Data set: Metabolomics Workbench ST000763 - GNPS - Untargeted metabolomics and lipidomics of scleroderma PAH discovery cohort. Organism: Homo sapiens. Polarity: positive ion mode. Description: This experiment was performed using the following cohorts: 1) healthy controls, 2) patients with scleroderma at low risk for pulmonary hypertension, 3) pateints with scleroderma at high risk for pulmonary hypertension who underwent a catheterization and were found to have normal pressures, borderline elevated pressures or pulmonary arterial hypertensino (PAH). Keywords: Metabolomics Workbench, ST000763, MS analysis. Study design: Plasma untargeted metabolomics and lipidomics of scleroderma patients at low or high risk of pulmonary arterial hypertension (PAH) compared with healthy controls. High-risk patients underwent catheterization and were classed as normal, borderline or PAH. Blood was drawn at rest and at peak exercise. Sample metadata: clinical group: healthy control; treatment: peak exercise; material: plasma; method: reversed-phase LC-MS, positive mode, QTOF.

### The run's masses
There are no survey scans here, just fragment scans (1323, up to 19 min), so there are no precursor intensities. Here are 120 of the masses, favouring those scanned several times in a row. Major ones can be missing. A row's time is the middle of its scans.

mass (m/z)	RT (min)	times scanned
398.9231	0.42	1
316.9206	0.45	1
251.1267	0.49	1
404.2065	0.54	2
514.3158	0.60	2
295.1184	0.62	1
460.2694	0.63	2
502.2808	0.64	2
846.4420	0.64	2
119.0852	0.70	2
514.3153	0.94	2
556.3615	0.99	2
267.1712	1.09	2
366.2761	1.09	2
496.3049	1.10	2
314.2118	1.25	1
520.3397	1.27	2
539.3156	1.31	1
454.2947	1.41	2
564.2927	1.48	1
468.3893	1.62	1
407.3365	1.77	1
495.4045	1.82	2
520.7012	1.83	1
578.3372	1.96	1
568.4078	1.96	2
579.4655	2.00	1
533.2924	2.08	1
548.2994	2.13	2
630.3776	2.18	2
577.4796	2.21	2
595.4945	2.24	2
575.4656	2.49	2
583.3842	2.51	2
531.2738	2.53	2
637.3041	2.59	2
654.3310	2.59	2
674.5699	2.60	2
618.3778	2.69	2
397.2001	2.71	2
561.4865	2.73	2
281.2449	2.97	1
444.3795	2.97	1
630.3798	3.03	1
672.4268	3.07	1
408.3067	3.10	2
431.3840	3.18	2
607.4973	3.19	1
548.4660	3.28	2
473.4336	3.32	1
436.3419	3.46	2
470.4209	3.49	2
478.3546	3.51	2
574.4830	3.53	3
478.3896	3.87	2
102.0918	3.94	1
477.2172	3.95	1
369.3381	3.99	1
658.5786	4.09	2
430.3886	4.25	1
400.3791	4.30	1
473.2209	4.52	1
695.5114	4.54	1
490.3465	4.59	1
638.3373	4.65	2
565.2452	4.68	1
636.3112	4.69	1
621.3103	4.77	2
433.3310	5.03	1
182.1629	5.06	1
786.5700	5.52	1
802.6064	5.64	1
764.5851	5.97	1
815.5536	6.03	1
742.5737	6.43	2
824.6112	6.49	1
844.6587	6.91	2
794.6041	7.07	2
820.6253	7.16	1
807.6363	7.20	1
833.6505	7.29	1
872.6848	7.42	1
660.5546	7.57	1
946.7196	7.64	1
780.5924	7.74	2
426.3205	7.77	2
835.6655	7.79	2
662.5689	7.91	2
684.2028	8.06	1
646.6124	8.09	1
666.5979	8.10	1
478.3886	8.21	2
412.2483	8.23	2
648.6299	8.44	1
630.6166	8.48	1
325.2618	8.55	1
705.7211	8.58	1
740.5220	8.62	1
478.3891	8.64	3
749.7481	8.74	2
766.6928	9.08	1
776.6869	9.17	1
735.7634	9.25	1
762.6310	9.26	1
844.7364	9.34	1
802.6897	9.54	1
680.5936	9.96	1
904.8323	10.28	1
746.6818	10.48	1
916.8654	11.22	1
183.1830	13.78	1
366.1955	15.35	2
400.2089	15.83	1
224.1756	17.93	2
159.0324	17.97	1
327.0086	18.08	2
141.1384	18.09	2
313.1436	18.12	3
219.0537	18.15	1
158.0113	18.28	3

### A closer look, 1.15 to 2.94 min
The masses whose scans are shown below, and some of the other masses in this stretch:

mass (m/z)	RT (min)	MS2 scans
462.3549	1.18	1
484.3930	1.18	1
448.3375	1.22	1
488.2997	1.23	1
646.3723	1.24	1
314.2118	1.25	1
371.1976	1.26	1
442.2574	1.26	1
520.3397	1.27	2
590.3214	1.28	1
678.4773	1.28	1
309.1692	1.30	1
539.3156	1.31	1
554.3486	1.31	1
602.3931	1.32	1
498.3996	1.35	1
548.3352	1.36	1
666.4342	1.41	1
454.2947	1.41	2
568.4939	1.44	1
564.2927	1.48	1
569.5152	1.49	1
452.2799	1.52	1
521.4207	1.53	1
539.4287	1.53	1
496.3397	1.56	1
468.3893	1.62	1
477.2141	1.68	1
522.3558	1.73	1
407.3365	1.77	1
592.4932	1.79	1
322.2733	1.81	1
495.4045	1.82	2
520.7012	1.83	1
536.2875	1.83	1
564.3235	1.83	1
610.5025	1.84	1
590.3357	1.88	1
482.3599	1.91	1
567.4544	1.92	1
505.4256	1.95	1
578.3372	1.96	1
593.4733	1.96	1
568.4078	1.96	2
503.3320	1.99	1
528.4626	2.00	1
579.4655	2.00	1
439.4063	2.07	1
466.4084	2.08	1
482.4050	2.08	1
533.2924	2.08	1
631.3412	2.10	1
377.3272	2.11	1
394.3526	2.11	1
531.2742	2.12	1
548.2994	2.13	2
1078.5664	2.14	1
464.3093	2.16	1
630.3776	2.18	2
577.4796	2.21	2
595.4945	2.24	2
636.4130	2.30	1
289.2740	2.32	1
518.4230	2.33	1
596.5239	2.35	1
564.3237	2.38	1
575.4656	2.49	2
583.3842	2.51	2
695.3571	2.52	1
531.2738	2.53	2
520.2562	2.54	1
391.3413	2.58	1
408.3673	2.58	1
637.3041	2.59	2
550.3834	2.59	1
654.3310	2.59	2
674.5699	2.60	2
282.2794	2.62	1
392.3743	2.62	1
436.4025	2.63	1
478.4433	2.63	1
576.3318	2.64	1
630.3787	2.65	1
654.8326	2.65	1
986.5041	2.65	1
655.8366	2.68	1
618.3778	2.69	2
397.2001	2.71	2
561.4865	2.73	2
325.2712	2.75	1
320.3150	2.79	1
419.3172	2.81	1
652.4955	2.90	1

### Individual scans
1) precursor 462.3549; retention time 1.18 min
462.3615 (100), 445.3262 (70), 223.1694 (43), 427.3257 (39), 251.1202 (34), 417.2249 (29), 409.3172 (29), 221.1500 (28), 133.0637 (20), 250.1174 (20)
Ion formula probably C28H48NO4+. This scan alone may not settle the call.

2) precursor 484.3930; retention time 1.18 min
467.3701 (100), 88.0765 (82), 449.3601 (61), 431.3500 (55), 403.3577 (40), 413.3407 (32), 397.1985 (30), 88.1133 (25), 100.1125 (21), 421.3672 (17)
Small ions: 100.1125 C6H14N+, 88.0765 C4H10NO+.

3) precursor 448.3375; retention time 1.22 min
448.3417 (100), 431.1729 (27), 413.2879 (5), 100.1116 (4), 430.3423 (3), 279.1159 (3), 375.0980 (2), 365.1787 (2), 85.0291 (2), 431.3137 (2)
Small ions: 100.1116 C6H14N+, 85.0291 C4H5O2+.

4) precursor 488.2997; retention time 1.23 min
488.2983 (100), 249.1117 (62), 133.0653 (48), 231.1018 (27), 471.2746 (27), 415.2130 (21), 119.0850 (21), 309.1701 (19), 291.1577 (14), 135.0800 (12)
Ion formula probably C28H42NO6+.
Peak assignments: 488.2983 C28H42NO6+ precursor | 471.2746 C28H39O6+ | 415.2130 C24H31O6+ | 309.1701 C17H25O5+ | 291.1577 C17H23O4+ | 249.1117 C14H17O4+ | 231.1018 C14H15O3+ | 135.0800 C9H11O+ | 133.0653 C9H9O+ | 119.0850 C9H11+

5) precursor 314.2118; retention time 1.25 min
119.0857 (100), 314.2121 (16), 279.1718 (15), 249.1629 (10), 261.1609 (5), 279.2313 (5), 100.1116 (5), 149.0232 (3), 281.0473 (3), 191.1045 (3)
Ion formula probably C20H28NO2+. The call may need more than this one scan.
Peak assignments: 314.2121 C20H28NO2+ precursor | 249.1629 C19H21+ | 119.0857 C9H11+ | 100.1116 C6H14N+

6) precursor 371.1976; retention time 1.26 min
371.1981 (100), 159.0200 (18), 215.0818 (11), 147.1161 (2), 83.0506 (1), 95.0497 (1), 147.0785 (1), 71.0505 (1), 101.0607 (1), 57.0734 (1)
Likely metal adduct ion.

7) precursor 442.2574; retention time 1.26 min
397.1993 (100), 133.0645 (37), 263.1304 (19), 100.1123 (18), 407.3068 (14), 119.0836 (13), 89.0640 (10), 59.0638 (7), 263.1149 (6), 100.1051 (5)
Losses from the precursor: C2H7N to 397.1993. Small ions: 100.1123 C6H14N+.

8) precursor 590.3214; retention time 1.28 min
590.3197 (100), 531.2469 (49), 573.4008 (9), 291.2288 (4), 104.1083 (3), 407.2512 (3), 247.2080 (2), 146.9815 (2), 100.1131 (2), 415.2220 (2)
Probably LPC 22:6, C30H50NO7P, as [M+Na]+.
Peak assignments: 590.3197 C30H50NNaO7P+ precursor | 531.2469 C27H41NaO7P+ | 291.2288 C17H32NaO2+ | 146.9815 C2H5NaO4P+ | 100.1131 C6H14N+

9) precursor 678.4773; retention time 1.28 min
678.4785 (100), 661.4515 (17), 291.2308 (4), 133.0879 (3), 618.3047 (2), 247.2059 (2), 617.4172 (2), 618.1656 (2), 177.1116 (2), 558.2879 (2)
[M+NH4]+ of C35H64O11; a weak lead is CCCCCCCCCc1ccc(OCCOCCOCCOCCOCCOCCOCCOCCOCCOCCO)cc1 or something close to it.
Structure candidates for C35H64O11 [M+NH4]+, most likely first: CCCCCCCCCc1ccc(OCCOCCOCCOCCOCCOCCOCCOCCOCCOCCO)cc1, p=0.39 | CCCCCCC(C)(C)c1ccc(OCCOCCOCCOCCOCCOCCOCCOCCOCCOCCO)cc1, p=0.07 | CC(C)CCCCCCc1ccc(OCCOCCOCCOCCOCCOCCOCCOCCOCCOCCO)cc1, p=0.06 | CC(C)C(C)CC(C)(C)c1ccc(OCCOCCOCCOCCOCCOCCOCCOCCOCCOCCO)cc1, p=0.05 | CCC(C)CCC(CC)c1ccc(OCCOCCOCCOCCOCCOCCOCCOCCOCCOCCO)cc1, p=0.05 | not listed, p=0.38
Peak assignments: 678.4785 C35H68NO11+ precursor | 661.4515 C35H65O11+ | 617.4172 C32H59NO10+• | 291.2308 C19H31O2+ | 247.2059 C17H27O+ | 177.1116 C8H17O4+

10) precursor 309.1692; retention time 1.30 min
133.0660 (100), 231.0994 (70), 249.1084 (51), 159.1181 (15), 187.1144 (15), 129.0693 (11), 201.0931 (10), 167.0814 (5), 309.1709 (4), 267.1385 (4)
Ion formula probably C17H25O5+. This scan alone may not settle the call.

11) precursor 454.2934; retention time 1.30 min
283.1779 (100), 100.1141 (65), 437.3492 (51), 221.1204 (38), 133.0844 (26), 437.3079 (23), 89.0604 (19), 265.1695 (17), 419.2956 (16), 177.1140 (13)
Small ions: 89.0604 C4H9O2+.

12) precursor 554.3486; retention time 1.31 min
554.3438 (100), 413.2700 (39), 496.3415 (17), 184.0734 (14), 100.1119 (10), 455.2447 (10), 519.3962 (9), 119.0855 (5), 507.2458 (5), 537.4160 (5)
Small ions: 119.0855 C9H11+, 100.1119 C6H14N+. Tentative formulas, best first: C33H48NO6+, score 0.34.

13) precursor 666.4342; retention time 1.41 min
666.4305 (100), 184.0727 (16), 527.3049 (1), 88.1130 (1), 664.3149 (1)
A weak lead: PC 25:1;O2, C33H64NO10P, [M+H]+.
Peak assignments: 666.4305 C33H65NO10P+ precursor | 184.0727 C5H15NO4P+

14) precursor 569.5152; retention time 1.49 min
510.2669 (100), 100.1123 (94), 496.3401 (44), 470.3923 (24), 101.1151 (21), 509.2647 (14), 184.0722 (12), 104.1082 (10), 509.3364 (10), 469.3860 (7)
Small ions: 100.1123 C6H14N+.

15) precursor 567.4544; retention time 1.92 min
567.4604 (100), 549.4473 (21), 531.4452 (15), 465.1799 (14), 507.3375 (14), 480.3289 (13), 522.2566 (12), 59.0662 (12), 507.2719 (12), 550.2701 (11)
Ion formula probably C29H63N2O8+. This ion alone may not settle the call.

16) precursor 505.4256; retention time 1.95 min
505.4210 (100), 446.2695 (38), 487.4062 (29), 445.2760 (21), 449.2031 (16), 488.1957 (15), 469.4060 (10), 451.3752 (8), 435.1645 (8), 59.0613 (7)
Losses from the precursor: 2 H2O to 469.4060. Small ions: 59.0613 C2H7N2+.

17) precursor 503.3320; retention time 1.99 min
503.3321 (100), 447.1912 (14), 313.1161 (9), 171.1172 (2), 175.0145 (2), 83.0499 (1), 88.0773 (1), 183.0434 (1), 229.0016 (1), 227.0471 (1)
Ion formula probably C28H48NaO6+.

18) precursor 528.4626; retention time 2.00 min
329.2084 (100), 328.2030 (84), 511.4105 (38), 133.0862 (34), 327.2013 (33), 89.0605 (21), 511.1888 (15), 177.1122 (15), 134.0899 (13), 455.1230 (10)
Small ions: 89.0605 C4H9O2+.

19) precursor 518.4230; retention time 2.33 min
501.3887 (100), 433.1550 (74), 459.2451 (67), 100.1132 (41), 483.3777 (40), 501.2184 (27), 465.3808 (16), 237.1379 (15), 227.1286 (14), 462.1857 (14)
No confident match or formula.

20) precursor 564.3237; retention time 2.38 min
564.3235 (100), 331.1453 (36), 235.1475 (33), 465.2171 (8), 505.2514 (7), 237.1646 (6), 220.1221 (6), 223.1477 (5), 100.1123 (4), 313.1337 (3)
Losses from the precursor: C3H9N to 505.2514. Small ions: 100.1123 C6H14N+.

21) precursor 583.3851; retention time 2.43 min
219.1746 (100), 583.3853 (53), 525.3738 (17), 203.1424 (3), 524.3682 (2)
Ion formula probably C33H51N4O5+.
Structure candidates for C33H47N3O5 [M+NH4]+, most likely first: CC(C)(C)c1cc(Cn2c(=O)[nH]c(=O)n(Cc3cc(C(C)(C)C)c(O)c(C(C)(C)C)c3)c2=O)cc(C(C)(C)C)c1O, p=0.46 | not listed, p=0.54
Peak assignments: 583.3853 C33H51N4O5+ precursor | 219.1746 C15H23O+

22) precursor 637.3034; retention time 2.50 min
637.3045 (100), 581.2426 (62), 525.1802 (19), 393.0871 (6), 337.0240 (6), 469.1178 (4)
Ion formula probably C33H51O8P2+. This ion alone may not settle the call.
Peak assignments: 637.3045 C33H51O8P2+ precursor | 581.2426 C29H43O8P2+ | 525.1802 C25H35O8P2+ | 469.1178 C21H27O8P2+ | 393.0871 C15H23O8P2+ | 337.0240 C11H15O8P2+

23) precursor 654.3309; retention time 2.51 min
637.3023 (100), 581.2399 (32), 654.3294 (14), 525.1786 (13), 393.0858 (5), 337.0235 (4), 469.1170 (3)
Tentatively CC(C)(C)c1ccc(OP2(=O)OCC3(CO2)COP(=O)(Oc2ccc(C(C)(C)C)cc2C(C)(C)C)OC3)c(C(C)(C)C)c1 (C33H50O8P2, [M+NH4]+).
Structure candidates for C33H50O8P2 [M+NH4]+, most likely first: CC(C)(C)c1ccc(OP2(=O)OCC3(CO2)COP(=O)(Oc2ccc(C(C)(C)C)cc2C(C)(C)C)OC3)c(C(C)(C)C)c1, p=0.63 | not listed, p=0.37
Peak assignments: 654.3294 C33H54NO8P2+ precursor | 637.3023 C33H51O8P2+ | 581.2399 C29H43O8P2+ | 525.1786 C25H35O8P2+ | 393.0858 C15H23O8P2+

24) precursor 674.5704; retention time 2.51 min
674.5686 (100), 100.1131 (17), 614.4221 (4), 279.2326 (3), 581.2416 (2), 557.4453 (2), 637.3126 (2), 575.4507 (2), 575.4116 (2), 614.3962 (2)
Ion formula probably C42H76NO5+. This scan alone may not settle the call.
Peak assignments: 674.5686 C42H76NO5+ precursor | 557.4453 C35H59NO4+• | 279.2326 C18H31O2+ | 100.1131 C6H14N+

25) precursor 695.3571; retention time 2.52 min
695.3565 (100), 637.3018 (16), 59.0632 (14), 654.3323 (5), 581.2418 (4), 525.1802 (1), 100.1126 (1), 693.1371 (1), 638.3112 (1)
Ion formula probably C35H57N2O8P2+. This ion alone may not settle the call.

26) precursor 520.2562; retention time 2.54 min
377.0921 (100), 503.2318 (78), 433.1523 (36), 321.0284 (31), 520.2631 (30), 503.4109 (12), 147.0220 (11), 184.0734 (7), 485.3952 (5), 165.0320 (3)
Losses from the precursor: NH3 to 503.2318.

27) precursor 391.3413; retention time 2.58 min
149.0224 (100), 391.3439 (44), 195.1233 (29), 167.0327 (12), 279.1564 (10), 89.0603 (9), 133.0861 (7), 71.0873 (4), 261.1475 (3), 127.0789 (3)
The ion is C22H47O5+. This scan alone may not settle the call.

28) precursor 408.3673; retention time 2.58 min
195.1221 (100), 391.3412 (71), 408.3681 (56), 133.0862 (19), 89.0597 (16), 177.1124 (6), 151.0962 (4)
[M+NH4]+ of C22H46O5; a weak lead is 2-[2-[2-(2-tetradecoxyethoxy)ethoxy]ethoxy]ethanol, CCCCCCCCCCCCCCOCCOCCOCCOCCO or something close to it. Class: Organooxygen compounds.
Peak assignments: 408.3681 C22H50NO5+ precursor | 391.3412 C22H47O5+ | 195.1221 C8H19O5+ | 151.0962 C6H15O4+

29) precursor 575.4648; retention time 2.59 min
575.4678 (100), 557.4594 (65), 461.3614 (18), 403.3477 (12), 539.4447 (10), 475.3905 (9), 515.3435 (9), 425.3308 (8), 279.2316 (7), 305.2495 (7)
Ion formula probably C36H63O5+. This scan alone may not settle the call.
Peak assignments: 575.4678 C36H63O5+ precursor | 557.4594 C36H61O4+ | 539.4447 C36H59O3+ | 461.3614 C29H49O4+ | 305.2495 C20H33O2+ | 279.2316 C18H31O2+

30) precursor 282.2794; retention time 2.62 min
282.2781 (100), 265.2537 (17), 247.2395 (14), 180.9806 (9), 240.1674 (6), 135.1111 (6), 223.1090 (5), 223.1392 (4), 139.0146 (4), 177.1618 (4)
The ion is C18H36NO+.

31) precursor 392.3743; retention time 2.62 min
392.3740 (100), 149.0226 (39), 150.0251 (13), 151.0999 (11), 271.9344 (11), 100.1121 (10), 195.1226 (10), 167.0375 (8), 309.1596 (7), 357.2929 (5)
Small ions: 100.1121 C6H14N+.

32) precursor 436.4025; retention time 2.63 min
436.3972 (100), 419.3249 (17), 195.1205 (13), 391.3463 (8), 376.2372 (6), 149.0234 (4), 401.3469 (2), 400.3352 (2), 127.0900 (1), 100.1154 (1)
Ion formula probably C24H54NO5+. This scan alone may not settle the call.

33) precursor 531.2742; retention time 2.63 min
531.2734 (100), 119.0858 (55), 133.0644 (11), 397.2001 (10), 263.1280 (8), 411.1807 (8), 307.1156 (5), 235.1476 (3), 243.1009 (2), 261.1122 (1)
Ion formula probably C33H39O6+. This ion alone may not settle the call.
Peak assignments: 531.2734 C33H39O6+ precursor | 411.1807 C24H27O6+ | 397.2001 C24H29O5+ | 263.1280 C15H19O4+ | 235.1476 C18H19+ | 133.0644 C9H9O+ | 119.0858 C9H11+

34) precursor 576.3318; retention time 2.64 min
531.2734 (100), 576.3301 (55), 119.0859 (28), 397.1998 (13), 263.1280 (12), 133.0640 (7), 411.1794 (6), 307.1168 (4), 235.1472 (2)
Losses from the precursor: C2H7N to 531.2734. Small ions: 119.0859 C9H11+. Tentative formulas, best first: C35H46NO6+, score 0.28; C28H51NO9P+, score 0.18.

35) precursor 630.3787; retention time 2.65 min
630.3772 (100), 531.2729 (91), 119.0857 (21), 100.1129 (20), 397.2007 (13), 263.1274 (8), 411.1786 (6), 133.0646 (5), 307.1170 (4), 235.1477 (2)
Small ions: 119.0857 C9H11+, 100.1129 C6H14N+. Tentative formulas, best first: C39H52NO6+, score 0.22; C32H57NO9P+, score 0.13.

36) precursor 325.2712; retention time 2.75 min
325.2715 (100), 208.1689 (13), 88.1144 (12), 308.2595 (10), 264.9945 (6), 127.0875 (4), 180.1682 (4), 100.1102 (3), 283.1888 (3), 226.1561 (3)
The ion is C18H38NaO3+. This ion alone may not settle the call.

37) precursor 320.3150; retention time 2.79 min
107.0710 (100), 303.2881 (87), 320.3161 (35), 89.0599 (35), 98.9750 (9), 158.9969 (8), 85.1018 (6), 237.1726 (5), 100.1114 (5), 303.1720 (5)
[M+NH4]+ of C18H38O3; a weak lead is 2-(2-tetradecoxyethoxy)ethanol, CCCCCCCCCCCCCCOCCOCCO or something close to it.
Peak assignments: 320.3161 C18H42NO3+ precursor | 303.2881 C18H39O3+ | 107.0710 C4H11O3+ | 85.1018 C6H13+

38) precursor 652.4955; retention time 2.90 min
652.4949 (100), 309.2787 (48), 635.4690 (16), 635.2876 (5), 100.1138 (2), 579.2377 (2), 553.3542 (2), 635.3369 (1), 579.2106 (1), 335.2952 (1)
Losses from the precursor: NH3 to 635.4690. Tentative formulas, best first: C41H66NO5+, score 0.68. If right, neutral C41H62O5, [M+NH4]+. Under C41H66NO5+: assigned product ions: 635.4690 C41H63O5+, 309.2787 C20H37O2+.

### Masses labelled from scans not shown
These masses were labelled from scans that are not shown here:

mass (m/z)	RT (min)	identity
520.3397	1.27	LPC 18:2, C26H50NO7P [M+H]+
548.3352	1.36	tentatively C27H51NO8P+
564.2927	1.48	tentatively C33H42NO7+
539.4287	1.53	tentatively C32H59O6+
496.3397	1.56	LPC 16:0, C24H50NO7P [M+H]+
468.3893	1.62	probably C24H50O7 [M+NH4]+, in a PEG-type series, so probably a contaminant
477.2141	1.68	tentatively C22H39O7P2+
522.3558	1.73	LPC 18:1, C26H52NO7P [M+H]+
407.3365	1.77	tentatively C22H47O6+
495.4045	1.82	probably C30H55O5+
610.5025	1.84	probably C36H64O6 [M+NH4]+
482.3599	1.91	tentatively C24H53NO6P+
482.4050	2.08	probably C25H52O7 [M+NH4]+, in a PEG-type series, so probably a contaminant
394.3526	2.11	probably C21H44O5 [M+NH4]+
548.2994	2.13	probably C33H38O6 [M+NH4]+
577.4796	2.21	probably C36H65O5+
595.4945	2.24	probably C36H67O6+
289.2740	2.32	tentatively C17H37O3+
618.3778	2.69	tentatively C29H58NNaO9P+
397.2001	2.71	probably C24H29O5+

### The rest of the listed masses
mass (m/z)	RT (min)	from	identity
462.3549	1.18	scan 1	tentatively C28H48NO4+
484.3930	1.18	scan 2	not assigned
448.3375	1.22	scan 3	not assigned
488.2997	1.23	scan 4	tentatively C28H42NO6+
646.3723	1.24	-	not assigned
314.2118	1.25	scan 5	tentatively C20H28NO2+
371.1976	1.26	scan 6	probably a metal adduct ion
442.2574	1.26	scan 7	not assigned
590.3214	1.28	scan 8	likely LPC 22:6, C30H50NO7P [M+Na]+
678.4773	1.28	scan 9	tentatively CCCCCCCCCc1ccc(OCCOCCOCCOCCOCCOCCOCCOCCOCCOCCO)cc1 or an isomer, C35H64O11 [M+NH4]+, usually a lab contaminant
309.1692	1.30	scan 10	tentatively C17H25O5+
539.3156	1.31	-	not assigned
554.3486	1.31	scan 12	not assigned
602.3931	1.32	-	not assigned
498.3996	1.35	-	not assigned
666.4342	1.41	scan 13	tentatively PC 25:1;O2, C33H64NO10P [M+H]+
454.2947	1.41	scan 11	not assigned
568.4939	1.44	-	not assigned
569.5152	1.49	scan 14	not assigned
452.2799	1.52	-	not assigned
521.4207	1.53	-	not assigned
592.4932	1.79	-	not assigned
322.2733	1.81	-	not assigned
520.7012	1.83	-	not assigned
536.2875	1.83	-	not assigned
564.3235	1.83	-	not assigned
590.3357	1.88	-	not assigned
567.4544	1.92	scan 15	tentatively C29H63N2O8+
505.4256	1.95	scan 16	not assigned
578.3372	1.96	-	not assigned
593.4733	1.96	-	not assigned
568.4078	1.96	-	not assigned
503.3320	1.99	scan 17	tentatively C28H48NaO6+
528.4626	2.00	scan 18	not assigned
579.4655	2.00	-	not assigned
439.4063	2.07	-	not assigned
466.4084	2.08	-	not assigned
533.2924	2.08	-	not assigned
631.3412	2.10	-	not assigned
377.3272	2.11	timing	probably [M+H]+ of the molecule that gives 394.3526 (C21H44O5)
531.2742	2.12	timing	probably [M+H]+ of the molecule that gives 548.2994 (C33H38O6)
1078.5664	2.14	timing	probably [2M+NH4]+ of the molecule that gives 548.2994 (C33H38O6)
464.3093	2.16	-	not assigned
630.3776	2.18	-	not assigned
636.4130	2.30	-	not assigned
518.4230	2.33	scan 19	not assigned
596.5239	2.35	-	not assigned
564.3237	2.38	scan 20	not assigned
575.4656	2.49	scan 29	tentatively C36H63O5+
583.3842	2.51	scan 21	tentatively C33H51N4O5+
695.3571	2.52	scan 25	tentatively C35H57N2O8P2+
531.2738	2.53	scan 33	tentatively C33H39O6+
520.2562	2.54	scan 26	not assigned
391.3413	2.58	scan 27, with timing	probably [M+H]+ of the molecule that gives 408.3673 (C22H46O5), usually a lab contaminant
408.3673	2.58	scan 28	tentatively 2-[2-[2-(2-tetradecoxyethoxy)ethoxy]ethoxy]ethanol or an isomer, C22H46O5 [M+NH4]+, usually a lab contaminant
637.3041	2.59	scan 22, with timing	probably [M+H]+ of the molecule that gives 654.3310 (C33H50O8P2), usually a lab contaminant
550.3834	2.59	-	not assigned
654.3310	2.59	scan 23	tentatively CC(C)(C)c1ccc(OP2(=O)OCC3(CO2)COP(=O)(Oc2ccc(C(C)(C)C)cc2C(C)(C)C)OC3)c(C(C)(C)C)c1, C33H50O8P2 [M+NH4]+, usually a lab contaminant
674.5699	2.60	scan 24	tentatively C42H76NO5+
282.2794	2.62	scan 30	probably C18H36NO+
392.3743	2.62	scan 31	not assigned
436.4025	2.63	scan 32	tentatively C24H54NO5+
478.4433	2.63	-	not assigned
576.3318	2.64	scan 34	not assigned
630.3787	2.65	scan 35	not assigned
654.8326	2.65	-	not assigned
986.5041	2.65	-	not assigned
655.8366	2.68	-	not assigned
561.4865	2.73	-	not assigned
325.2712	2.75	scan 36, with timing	probably [M+Na]+ of the molecule that gives 320.3150 (tentatively 2-(2-tetradecoxyethoxy)ethanol or an isomer), usually a lab contaminant
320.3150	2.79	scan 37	tentatively 2-(2-tetradecoxyethoxy)ethanol or an isomer, C18H38O3 [M+NH4]+, usually a lab contaminant
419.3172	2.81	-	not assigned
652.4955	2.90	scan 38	not assigned

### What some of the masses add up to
- At 2.11 min, 2 masses probably come from one molecule, C21H44O5: 394.3526 [M+NH4]+ and 377.3272 [M+H]+.
- At 2.13 min, 3 masses probably come from one molecule, C33H38O6: 548.2994 [M+NH4]+, 531.2742 [M+H]+ and 1078.5664 [2M+NH4]+.
- At 2.58 min, 2 masses probably come from one molecule, tentatively 2-[2-[2-(2-tetradecoxyethoxy)ethoxy]ethoxy]ethanol or an isomer (C22H46O5), usually a lab contaminant: 408.3673 [M+NH4]+ and 391.3413 [M+H]+.
- At 2.59 min, 2 masses probably come from one molecule, tentatively CC(C)(C)c1ccc(OP2(=O)OCC3(CO2)COP(=O)(Oc2ccc(C(C)(C)C)cc2C(C)(C)C)OC3)c(C(C)(C)C)c1 (C33H50O8P2), usually a lab contaminant: 654.3310 [M+NH4]+ and 637.3041 [M+H]+.
- At 2.79 min, 2 masses probably come from one molecule, tentatively 2-(2-tetradecoxyethoxy)ethanol or an isomer (C18H38O3), usually a lab contaminant: 320.3150 [M+NH4]+ and 325.2712 [M+Na]+.